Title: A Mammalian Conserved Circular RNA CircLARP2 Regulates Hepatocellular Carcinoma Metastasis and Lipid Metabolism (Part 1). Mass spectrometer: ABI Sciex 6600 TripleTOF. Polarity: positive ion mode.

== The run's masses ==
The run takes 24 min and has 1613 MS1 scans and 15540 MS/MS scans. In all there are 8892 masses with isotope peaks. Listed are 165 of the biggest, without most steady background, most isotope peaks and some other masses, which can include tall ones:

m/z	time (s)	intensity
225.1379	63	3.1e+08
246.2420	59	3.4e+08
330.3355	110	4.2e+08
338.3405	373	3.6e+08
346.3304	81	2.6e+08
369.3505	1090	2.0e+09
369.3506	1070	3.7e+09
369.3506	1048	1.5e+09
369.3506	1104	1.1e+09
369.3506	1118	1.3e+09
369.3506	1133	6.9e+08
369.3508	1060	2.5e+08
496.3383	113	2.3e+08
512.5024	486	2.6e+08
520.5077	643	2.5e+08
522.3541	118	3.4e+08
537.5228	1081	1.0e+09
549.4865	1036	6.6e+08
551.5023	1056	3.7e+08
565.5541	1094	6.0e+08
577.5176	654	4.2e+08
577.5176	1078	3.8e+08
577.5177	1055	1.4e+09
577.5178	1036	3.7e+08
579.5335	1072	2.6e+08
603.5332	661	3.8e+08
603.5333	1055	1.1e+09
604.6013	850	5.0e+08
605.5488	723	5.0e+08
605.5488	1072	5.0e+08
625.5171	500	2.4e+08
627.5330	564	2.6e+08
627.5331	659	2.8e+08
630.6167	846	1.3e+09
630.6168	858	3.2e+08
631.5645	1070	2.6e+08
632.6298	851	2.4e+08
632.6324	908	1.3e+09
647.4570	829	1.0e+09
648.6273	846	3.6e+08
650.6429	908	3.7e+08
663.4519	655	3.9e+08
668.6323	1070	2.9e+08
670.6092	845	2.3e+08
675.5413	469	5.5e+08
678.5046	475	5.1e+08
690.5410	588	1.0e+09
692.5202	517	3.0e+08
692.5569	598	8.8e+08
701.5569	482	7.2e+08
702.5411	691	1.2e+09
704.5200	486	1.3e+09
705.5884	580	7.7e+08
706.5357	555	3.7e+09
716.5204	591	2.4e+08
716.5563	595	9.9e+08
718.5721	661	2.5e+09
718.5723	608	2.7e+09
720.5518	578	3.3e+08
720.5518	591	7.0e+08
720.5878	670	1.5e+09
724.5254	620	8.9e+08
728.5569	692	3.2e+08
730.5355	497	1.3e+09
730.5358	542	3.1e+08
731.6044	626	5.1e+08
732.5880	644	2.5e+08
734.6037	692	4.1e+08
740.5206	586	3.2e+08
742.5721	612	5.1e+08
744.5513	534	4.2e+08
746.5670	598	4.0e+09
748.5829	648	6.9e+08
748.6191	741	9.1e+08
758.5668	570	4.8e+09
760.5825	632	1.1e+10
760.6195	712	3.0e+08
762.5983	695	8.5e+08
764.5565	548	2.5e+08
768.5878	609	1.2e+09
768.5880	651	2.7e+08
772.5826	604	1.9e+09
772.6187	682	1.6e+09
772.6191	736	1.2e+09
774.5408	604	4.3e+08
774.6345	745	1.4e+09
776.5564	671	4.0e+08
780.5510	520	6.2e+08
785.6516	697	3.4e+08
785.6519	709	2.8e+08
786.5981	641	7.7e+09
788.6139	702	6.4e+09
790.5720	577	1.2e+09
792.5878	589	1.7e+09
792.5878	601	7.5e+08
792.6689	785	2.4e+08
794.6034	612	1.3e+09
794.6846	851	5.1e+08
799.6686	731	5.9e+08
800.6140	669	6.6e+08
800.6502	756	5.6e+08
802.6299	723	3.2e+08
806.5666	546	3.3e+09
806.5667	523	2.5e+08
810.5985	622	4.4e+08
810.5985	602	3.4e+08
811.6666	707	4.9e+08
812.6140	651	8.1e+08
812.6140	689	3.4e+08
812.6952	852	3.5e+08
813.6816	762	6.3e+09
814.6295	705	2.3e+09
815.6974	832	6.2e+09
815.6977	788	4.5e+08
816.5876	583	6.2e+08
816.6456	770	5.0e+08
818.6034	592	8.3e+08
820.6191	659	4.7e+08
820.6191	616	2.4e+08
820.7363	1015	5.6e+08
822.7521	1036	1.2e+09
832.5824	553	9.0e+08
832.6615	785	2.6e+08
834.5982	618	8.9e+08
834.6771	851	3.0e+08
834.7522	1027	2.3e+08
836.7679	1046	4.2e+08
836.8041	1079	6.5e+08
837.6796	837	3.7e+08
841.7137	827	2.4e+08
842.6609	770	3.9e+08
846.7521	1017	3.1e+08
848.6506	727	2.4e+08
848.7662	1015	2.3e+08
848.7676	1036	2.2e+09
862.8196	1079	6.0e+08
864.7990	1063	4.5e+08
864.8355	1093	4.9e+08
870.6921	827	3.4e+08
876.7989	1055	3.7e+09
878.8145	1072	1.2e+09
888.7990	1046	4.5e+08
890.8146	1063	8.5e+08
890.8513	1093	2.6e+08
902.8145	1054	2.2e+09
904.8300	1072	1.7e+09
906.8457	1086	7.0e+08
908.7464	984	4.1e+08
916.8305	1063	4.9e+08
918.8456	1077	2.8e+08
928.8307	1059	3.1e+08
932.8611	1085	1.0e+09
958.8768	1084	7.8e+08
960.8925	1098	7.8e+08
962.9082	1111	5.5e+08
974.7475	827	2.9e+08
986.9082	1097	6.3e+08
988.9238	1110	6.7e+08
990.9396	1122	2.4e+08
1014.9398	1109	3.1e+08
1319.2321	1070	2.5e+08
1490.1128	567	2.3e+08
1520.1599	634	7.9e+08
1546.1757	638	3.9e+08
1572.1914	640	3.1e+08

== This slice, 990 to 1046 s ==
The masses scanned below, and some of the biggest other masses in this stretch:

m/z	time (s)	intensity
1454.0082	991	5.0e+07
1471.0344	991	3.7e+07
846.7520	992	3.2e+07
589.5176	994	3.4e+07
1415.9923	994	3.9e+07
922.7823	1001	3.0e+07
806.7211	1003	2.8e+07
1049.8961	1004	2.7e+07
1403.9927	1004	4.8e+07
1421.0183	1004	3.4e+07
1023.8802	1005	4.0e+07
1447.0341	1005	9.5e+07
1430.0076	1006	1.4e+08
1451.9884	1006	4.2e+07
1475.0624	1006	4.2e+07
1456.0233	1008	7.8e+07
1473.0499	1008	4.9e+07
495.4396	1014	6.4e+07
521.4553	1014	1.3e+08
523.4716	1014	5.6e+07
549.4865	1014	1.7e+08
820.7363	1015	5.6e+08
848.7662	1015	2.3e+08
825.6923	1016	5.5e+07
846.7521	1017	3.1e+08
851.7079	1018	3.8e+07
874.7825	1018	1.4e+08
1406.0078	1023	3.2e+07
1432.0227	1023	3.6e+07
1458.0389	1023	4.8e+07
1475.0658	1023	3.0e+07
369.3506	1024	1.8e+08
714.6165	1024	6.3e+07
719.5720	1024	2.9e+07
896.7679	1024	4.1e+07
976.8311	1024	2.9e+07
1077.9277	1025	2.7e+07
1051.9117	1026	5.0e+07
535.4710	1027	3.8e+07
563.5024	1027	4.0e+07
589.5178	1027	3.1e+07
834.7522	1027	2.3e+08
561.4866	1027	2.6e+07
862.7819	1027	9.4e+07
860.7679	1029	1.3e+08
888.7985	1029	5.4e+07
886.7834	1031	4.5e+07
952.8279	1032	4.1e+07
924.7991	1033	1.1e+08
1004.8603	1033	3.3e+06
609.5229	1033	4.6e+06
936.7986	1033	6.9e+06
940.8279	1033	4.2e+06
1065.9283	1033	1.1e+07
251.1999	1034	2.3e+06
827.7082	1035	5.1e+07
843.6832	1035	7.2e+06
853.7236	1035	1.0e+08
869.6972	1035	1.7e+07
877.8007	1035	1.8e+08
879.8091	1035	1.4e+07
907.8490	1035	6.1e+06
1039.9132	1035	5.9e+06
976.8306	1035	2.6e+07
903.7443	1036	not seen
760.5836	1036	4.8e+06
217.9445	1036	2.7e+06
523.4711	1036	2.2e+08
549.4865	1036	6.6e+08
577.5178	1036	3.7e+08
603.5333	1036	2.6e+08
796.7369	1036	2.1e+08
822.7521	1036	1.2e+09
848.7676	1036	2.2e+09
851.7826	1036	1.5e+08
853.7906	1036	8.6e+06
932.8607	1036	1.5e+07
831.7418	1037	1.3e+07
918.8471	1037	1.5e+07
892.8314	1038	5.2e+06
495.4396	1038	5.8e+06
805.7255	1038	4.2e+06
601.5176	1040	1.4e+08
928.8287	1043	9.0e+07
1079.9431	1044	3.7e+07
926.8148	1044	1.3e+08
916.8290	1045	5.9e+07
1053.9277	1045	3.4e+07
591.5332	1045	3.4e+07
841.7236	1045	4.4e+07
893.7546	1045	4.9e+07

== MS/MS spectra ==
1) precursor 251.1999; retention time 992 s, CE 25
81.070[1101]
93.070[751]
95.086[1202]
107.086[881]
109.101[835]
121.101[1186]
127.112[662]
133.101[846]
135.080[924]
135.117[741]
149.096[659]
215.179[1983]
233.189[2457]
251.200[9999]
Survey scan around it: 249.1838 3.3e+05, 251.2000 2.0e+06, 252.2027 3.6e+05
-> Ion formula C16H27O2+; adduct and structure open. Confidence 1.00.

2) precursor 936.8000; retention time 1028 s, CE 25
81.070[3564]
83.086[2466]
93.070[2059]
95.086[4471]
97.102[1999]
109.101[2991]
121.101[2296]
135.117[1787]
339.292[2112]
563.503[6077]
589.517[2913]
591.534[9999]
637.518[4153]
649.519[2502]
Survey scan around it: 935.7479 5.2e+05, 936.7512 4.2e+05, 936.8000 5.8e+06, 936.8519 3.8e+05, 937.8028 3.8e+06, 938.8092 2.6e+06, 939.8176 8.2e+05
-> Tentative composition C58H107NNaO6+. This ion alone may not settle the call. Confidence 0.77.

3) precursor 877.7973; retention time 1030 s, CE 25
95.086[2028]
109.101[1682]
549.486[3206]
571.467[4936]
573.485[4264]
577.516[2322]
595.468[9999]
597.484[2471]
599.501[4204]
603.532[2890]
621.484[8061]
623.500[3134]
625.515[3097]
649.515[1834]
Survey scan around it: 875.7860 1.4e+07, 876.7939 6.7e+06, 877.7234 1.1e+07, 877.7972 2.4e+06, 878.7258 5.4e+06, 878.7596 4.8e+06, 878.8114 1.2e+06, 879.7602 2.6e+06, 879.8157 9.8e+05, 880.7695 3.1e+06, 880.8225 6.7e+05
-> Tentative composition C54H105N2O6+. This ion alone may not settle the call. Confidence 0.72. The spectrum may be mixed.

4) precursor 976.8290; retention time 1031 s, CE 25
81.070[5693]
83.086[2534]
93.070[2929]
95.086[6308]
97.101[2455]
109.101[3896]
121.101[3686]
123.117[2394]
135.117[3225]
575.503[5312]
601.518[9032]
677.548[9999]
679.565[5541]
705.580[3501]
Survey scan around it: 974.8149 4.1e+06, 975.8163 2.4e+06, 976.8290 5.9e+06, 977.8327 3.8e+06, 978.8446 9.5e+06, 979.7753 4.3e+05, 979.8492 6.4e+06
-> Ion formula C63H110NO6+; adduct and structure open. Confidence 0.99. Likely class: Glycerolipids.

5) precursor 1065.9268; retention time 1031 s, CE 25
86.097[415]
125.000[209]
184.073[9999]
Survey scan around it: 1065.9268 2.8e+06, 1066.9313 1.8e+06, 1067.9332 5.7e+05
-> Tentatively CCCCCCCCC=CCCCCCCCCCCCCCC(=O)NC(COP(=O)(O)OCC[N+](C)(C)C)C(C=CCCCCCCCCCCCC)OC(=O)CCCCCCCCCCCCCCCCC or a related isomer (C64H125N2O7P, [M+H]+). Confidence 0.51.

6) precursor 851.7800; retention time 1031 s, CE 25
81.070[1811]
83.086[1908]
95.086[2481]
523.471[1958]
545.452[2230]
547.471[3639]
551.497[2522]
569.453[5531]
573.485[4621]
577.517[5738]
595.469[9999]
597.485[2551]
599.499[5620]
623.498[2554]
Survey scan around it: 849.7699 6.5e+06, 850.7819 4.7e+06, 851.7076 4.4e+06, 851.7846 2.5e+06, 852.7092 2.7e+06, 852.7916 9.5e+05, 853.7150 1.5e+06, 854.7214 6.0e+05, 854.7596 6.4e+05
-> Ion formula C52H103N2O6+; adduct and structure open. This ion alone may not settle the call. Confidence 0.96. The spectrum may be mixed.

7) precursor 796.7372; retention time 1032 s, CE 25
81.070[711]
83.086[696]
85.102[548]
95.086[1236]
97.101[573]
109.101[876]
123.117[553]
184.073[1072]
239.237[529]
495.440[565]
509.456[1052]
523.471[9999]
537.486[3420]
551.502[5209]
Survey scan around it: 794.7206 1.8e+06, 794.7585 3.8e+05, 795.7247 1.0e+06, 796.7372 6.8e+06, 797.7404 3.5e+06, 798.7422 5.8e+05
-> Level 3: TG 46:0 | C49H94O6 | [M+NH4]+.

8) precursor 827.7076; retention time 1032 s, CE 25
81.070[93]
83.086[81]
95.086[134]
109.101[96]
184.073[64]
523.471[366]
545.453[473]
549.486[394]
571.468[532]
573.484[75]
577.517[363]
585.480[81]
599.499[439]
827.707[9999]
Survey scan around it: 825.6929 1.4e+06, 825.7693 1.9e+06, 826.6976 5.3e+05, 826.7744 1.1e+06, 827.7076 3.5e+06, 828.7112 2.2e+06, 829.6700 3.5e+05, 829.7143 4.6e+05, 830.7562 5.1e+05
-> C51H96NaO6+; most likely C51H96O6 as [M+Na]+. No structure assigned. Confidence 0.97.

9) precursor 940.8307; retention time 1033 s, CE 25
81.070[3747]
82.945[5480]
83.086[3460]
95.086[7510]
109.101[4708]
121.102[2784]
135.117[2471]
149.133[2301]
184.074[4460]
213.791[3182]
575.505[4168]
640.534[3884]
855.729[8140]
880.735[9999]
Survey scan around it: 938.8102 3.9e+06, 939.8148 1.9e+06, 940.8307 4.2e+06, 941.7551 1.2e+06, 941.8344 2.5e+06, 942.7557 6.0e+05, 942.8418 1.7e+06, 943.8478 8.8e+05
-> Low-mass fragments fit 121.102 C9H13+, 109.101 C8H13+, 95.086 C7H11+, 83.086 C6H11+, 81.070 C6H9+.

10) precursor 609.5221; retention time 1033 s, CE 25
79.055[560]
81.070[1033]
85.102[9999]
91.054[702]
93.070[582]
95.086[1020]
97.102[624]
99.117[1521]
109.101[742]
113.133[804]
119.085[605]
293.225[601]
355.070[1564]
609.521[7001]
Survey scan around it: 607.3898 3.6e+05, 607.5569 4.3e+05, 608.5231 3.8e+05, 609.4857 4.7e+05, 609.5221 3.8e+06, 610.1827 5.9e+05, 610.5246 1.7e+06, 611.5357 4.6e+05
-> Tentative composition C41H69O3+. This ion alone may not settle the call. Confidence 0.61.

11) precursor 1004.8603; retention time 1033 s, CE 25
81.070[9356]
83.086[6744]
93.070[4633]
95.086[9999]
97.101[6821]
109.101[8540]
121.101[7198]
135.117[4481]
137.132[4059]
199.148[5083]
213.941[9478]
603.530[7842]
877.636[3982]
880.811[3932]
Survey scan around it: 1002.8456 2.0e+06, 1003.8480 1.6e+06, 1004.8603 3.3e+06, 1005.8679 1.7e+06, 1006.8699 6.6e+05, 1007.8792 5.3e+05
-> Ion formula C65H114NO6+; adduct and structure open. Confidence 1.00.

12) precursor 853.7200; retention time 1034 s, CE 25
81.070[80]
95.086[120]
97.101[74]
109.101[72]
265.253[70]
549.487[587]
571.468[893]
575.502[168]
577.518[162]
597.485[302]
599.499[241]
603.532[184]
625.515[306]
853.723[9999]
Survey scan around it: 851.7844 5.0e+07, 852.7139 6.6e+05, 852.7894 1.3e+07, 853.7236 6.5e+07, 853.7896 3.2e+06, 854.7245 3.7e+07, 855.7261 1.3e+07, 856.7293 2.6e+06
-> C53H98NaO6+; most likely C53H98O6 as [M+Na]+. No structure assigned. Confidence 0.96. Likely class: Glycerolipids.

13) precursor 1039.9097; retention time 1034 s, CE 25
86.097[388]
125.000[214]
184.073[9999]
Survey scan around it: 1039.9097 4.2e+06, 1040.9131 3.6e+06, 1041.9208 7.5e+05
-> Tentative composition C62H124N2O7P+. Confidence 0.61.

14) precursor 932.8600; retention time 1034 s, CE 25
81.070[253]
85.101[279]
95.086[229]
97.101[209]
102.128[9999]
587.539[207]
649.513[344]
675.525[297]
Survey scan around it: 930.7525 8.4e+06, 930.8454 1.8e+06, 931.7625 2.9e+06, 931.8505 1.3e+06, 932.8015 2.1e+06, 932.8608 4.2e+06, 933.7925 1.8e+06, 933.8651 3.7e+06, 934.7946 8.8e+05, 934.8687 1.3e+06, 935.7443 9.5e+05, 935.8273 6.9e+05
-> Tentative composition C59H114NO6+. Confidence 0.80.

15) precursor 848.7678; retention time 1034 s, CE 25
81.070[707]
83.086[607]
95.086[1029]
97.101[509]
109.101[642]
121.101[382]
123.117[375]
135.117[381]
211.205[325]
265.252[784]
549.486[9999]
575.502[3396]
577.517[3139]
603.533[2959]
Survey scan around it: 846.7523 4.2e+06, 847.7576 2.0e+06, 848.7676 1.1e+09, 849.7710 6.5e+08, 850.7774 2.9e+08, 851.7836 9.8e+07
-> Appears at about the same time as scan 12, and together they fit one molecule, C53H98O6, as [M+Na]+ there and [M+NH4]+ here. [M+NH4]+ of TG 50:2, C53H98O6 (rule-based lipid annotation).

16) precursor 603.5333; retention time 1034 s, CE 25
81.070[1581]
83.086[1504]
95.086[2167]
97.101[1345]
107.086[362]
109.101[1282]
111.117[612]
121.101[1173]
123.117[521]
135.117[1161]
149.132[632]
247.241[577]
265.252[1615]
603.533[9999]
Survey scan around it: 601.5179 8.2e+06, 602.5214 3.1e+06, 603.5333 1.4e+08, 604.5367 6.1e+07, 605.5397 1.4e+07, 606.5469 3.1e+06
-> Ion formula C39H71O4+; adduct and structure open. Confidence 1.00.

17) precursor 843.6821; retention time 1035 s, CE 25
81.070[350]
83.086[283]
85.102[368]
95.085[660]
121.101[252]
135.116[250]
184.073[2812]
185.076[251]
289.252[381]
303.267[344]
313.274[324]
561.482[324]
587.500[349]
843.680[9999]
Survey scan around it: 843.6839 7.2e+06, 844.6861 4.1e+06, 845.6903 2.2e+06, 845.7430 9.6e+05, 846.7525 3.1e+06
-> Elutes with scan 8, and together they fit one molecule, C51H96O6, as [M+Na]+ there and [M+K]+ here. Without that clue: Low-mass fragments fit 121.101 C9H13+, 95.085 C7H11+, 85.102 C6H13+, 83.086 C6H11+, 81.070 C6H9+.

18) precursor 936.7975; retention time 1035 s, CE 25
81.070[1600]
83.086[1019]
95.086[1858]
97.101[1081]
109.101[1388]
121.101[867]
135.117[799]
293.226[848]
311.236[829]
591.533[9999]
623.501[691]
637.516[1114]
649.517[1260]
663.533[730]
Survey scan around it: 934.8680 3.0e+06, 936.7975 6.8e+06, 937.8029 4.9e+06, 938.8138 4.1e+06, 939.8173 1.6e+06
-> C60H106NO6+; most likely C60H102O6 as [M+NH4]+. No structure assigned. Confidence 0.97. Likely class: Glycerolipids.

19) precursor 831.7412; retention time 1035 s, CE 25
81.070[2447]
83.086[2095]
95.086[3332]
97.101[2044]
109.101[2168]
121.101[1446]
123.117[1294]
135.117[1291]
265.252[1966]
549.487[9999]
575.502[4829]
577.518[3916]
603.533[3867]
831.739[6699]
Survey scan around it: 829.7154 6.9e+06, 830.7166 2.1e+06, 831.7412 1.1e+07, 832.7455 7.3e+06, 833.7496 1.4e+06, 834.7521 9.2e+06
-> Comes out with scan 15, and together they fit one molecule, C53H98O6, as [M+NH4]+ there and [M+H]+ here. Going by this scan only: Low-mass fragments fit 109.101 C8H13+, 97.101 C7H13+, 95.086 C7H11+, 83.086 C6H11+, 81.070 C6H9+.

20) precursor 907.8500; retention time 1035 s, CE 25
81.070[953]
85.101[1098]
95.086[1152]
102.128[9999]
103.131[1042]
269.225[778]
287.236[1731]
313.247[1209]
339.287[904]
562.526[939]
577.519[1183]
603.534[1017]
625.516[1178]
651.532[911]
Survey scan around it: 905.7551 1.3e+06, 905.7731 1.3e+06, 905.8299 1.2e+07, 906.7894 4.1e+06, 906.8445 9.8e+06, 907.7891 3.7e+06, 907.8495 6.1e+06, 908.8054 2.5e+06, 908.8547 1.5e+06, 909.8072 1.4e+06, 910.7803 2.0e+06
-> Low-mass fragments fit 102.128 C6H16N+, 95.086 C7H11+, 85.101 C6H13+, 81.070 C6H9+.

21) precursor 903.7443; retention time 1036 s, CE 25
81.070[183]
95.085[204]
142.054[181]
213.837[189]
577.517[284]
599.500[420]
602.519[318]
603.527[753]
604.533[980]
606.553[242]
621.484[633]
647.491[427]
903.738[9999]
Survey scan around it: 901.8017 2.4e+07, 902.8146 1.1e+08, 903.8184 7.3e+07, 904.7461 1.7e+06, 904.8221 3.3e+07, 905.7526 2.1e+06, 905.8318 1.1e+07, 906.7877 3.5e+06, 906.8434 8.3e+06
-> Low-mass fragments fit 95.085 C7H11+, 81.070 C6H9+.

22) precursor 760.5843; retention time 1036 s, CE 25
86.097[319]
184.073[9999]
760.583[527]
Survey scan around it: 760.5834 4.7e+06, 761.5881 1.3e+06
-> C42H83NO8P+; most likely C42H82NO8P as [M+H]+. No structure assigned. Confidence 0.94. Likely class: Glycerophospholipids.

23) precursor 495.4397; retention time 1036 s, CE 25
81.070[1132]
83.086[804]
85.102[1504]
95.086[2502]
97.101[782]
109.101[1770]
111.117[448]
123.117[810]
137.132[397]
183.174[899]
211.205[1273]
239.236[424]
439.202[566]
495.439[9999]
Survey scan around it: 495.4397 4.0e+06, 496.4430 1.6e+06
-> Tentative composition C31H59O4+. Confidence 0.80.

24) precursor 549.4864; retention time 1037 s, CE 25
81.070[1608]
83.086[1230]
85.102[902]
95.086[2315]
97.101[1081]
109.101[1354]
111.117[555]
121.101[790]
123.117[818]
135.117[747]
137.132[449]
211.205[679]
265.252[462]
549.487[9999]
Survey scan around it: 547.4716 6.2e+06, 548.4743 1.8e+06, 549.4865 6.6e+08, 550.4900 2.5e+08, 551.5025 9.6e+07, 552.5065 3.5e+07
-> Comes out with scan 15, whose fragments include this mass, so it may be a piece broken off in the ion source. Without that clue: Ion formula C35H65O4+; adduct and structure open. Confidence 1.00. Likely class: Glycerolipids.

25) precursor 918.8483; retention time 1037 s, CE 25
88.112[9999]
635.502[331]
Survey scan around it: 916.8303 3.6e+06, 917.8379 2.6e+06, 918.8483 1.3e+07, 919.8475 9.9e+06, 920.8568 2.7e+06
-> Tentative composition C58H112NO6+. Confidence 0.75.

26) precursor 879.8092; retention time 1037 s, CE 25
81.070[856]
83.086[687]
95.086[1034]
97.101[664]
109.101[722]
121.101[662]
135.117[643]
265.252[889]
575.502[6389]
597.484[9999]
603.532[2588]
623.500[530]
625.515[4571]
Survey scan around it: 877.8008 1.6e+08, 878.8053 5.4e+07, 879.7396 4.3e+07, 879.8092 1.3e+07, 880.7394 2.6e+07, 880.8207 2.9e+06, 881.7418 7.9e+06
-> Low-mass fragments fit 109.101 C8H13+, 97.101 C7H13+, 95.086 C7H11+, 83.086 C6H11+, 81.070 C6H9+. The spectrum may be mixed.

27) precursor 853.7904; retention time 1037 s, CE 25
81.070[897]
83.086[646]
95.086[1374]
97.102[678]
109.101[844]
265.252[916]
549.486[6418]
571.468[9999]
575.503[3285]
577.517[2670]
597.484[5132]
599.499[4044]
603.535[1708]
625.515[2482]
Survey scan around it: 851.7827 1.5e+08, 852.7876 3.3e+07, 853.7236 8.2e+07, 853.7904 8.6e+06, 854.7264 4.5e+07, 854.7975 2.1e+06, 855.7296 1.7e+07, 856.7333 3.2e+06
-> Low-mass fragments fit 109.101 C8H13+, 97.102 C7H13+, 95.086 C7H11+, 83.086 C6H11+, 81.070 C6H9+. The spectrum may be mixed.

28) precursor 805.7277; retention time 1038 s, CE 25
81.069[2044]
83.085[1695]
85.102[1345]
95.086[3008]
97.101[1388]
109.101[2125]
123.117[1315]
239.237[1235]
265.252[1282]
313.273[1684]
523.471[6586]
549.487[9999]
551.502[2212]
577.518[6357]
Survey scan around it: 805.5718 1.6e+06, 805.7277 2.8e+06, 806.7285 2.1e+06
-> Low-mass fragments fit 123.117 C9H15+, 109.101 C8H13+, 97.101 C7H13+, 95.086 C7H11+, 85.102 C6H13+.

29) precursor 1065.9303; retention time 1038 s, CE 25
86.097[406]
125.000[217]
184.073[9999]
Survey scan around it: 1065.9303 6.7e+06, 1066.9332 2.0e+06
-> Tentatively CCCCCCCCC=CCCCCCCCCCCCCCC(=O)NC(COP(=O)(O)OCC[N+](C)(C)C)C(C=CCCCCCCCCCCCC)OC(=O)CCCCCCCCCCCCCCCCC or a related isomer (C64H125N2O7P, [M+H]+). Confidence 0.51.

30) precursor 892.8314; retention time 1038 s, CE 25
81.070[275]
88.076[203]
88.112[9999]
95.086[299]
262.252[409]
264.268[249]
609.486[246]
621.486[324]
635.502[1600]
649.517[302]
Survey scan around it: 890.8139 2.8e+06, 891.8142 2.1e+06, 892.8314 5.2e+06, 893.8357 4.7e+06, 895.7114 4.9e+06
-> Tentative composition C56H110NO6+. Confidence 0.90. Likely class: Glycerolipids.

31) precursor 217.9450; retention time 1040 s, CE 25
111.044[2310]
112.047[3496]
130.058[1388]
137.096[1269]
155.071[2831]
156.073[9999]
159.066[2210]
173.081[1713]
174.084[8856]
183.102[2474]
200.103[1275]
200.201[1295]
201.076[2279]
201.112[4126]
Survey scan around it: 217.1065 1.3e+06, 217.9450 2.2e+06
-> No annotation.

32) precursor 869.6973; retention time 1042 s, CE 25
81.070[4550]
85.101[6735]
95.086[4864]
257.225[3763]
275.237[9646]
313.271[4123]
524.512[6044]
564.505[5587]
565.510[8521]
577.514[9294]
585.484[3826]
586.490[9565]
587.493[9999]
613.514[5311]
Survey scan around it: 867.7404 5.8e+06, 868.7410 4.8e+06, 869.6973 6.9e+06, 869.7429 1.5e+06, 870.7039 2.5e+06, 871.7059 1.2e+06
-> Elutes with scan 15, and together they fit one molecule, C53H98O6, as [M+NH4]+ there and [M+K]+ here. So this ion is probably C53H98KO6+.

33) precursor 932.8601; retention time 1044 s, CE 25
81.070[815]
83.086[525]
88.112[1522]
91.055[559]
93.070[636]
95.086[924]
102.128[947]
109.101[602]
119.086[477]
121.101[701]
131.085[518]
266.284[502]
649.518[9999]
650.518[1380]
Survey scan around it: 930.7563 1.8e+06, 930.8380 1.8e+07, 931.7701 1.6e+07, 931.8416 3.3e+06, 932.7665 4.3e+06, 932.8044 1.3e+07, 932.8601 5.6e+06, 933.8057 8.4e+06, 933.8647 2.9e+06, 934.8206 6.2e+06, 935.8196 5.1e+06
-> Tentative composition C59H114NO6+. The spectrum may be mixed.

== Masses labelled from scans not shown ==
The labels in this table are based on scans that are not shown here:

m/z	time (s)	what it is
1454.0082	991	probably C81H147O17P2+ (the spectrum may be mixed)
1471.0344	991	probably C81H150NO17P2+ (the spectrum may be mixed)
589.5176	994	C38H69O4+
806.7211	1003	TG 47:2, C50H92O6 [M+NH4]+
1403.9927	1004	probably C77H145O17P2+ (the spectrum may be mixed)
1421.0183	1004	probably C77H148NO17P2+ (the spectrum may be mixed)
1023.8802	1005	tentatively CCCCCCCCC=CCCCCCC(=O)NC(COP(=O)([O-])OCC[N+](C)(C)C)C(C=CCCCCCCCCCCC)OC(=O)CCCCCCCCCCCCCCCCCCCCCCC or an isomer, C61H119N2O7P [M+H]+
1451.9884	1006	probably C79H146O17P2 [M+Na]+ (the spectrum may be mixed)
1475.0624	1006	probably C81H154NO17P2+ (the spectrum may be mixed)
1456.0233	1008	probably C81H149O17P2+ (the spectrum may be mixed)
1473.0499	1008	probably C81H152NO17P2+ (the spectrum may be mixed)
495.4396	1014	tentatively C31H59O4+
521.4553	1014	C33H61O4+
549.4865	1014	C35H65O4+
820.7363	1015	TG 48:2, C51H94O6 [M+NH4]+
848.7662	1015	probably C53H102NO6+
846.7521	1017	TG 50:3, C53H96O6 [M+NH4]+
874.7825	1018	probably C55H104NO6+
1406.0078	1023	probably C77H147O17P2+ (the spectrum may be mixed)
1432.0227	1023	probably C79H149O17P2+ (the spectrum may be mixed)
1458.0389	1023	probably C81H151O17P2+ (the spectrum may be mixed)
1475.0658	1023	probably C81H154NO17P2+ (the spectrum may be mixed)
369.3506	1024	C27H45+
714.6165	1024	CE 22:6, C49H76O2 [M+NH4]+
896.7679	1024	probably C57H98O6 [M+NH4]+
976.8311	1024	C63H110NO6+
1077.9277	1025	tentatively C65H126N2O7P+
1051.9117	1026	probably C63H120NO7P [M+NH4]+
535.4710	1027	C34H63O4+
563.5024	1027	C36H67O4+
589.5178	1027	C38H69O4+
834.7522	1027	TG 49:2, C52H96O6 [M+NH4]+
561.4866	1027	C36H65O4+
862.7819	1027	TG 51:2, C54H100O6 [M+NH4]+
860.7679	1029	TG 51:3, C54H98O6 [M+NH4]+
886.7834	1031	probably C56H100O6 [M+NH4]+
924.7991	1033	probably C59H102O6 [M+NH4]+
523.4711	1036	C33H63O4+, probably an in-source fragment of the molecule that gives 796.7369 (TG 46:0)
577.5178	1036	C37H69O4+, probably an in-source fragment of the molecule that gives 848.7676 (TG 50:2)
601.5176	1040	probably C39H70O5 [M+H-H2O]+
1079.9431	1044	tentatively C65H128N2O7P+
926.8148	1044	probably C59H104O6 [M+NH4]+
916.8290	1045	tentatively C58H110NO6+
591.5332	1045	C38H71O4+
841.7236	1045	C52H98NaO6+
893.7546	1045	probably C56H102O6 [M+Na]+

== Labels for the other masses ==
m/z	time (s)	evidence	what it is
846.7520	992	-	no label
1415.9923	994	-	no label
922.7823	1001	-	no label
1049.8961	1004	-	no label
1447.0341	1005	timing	probably [M+NH4]+ of the molecule that gives 1451.9884 (C79H146O17P2)
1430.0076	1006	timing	probably [M+H]+ of the molecule that gives 1451.9884 (C79H146O17P2)
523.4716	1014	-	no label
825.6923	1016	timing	probably [M+Na]+ of the molecule that gives 820.7363 (TG 48:2)
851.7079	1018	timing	probably [M+Na]+ of the molecule that gives 846.7521 (TG 50:3)
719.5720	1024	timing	probably [M+Na]+ of the molecule that gives 714.6165 (CE 22:6)
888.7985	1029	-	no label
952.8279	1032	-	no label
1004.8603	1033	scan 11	C65H114NO6+
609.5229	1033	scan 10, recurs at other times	tentatively C41H69O3+ (perhaps background, or a peak's tail)
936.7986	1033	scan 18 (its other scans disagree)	probably C60H102O6 [M+NH4]+
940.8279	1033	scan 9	no label
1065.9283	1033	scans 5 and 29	tentatively CCCCCCCCC=CCCCCCCCCCCCCCC(=O)NC(COP(=O)(O)OCC[N+](C)(C)C)C(C=CCCCCCCCCCCCC)OC(=O)CCCCCCCCCCCCCCCCC or an isomer, C64H125N2O7P [M+H]+
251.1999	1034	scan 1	C16H27O2+
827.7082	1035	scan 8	probably C51H96O6 [M+Na]+
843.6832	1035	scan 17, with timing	probably [M+K]+ of the molecule that gives 827.7082 (C51H96O6)
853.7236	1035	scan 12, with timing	probably [M+Na]+ of the molecule that gives 848.7676 (TG 50:2)
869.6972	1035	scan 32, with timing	probably [M+K]+ of the molecule that gives 848.7676 (TG 50:2)
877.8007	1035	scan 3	tentatively C54H105N2O6+ (the spectrum may be mixed)
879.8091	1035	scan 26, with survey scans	probably an isotope peak of 874.7832
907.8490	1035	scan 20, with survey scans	probably an isotope peak of 906.8428
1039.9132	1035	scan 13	tentatively C62H124N2O7P+
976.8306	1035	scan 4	C63H110NO6+
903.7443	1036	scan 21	no label
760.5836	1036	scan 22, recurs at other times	probably C42H82NO8P [M+H]+ (perhaps background, or a peak's tail)
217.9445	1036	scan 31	no label
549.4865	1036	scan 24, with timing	C35H65O4+, probably an in-source fragment of the molecule that gives 848.7676 (TG 50:2)
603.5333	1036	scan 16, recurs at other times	C39H71O4+ (perhaps background, or a peak's tail)
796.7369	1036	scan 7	TG 46:0, C49H94O6 [M+NH4]+
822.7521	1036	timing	probably [M+NH4]+ of the molecule that gives 827.7082 (C51H96O6)
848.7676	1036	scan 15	TG 50:2, C53H98O6 [M+NH4]+
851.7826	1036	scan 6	probably C52H103N2O6+ (the spectrum may be mixed)
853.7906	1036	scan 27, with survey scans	probably an isotope peak of 848.7676
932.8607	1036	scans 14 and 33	tentatively C59H114NO6+
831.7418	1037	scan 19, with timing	probably [M+H]+ of the molecule that gives 848.7676 (TG 50:2)
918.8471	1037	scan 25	tentatively C58H112NO6+
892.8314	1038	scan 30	tentatively C56H110NO6+
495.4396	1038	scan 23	tentatively C31H59O4+
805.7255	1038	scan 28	no label
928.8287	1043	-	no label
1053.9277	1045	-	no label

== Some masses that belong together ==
- At 1006 s, 3 masses probably come from one molecule, C79H146O17P2: 1451.9884 [M+Na]+, 1430.0076 [M+H]+ and 1447.0341 [M+NH4]+.
- At 1015 s, 2 masses probably come from one molecule, TG 48:2 (C51H94O6): 820.7363 [M+NH4]+ and 825.6923 [M+Na]+.
- At 1017 s, 2 masses probably come from one molecule, TG 50:3 (C53H96O6): 846.7521 [M+NH4]+ and 851.7079 [M+Na]+.
- At 1024 s, 2 masses probably come from one molecule, CE 22:6 (C49H76O2): 714.6165 [M+NH4]+ and 719.5720 [M+Na]+.
- At 1035 s, 3 masses probably come from one molecule, C51H96O6: 827.7082 [M+Na]+, 822.7521 [M+NH4]+ and 843.6832 [M+K]+.
- At 1036 s, 6 masses probably come from one molecule, TG 50:2 (C53H98O6): 848.7676 [M+NH4]+, 831.7418 [M+H]+, 853.7236 [M+Na]+, 869.6972 [M+K]+, 549.4865 fragment and 577.5178 fragment.
- At 1036 s, 2 masses probably come from one molecule, TG 46:0 (C49H94O6): 796.7369 [M+NH4]+ and 523.4711 fragment.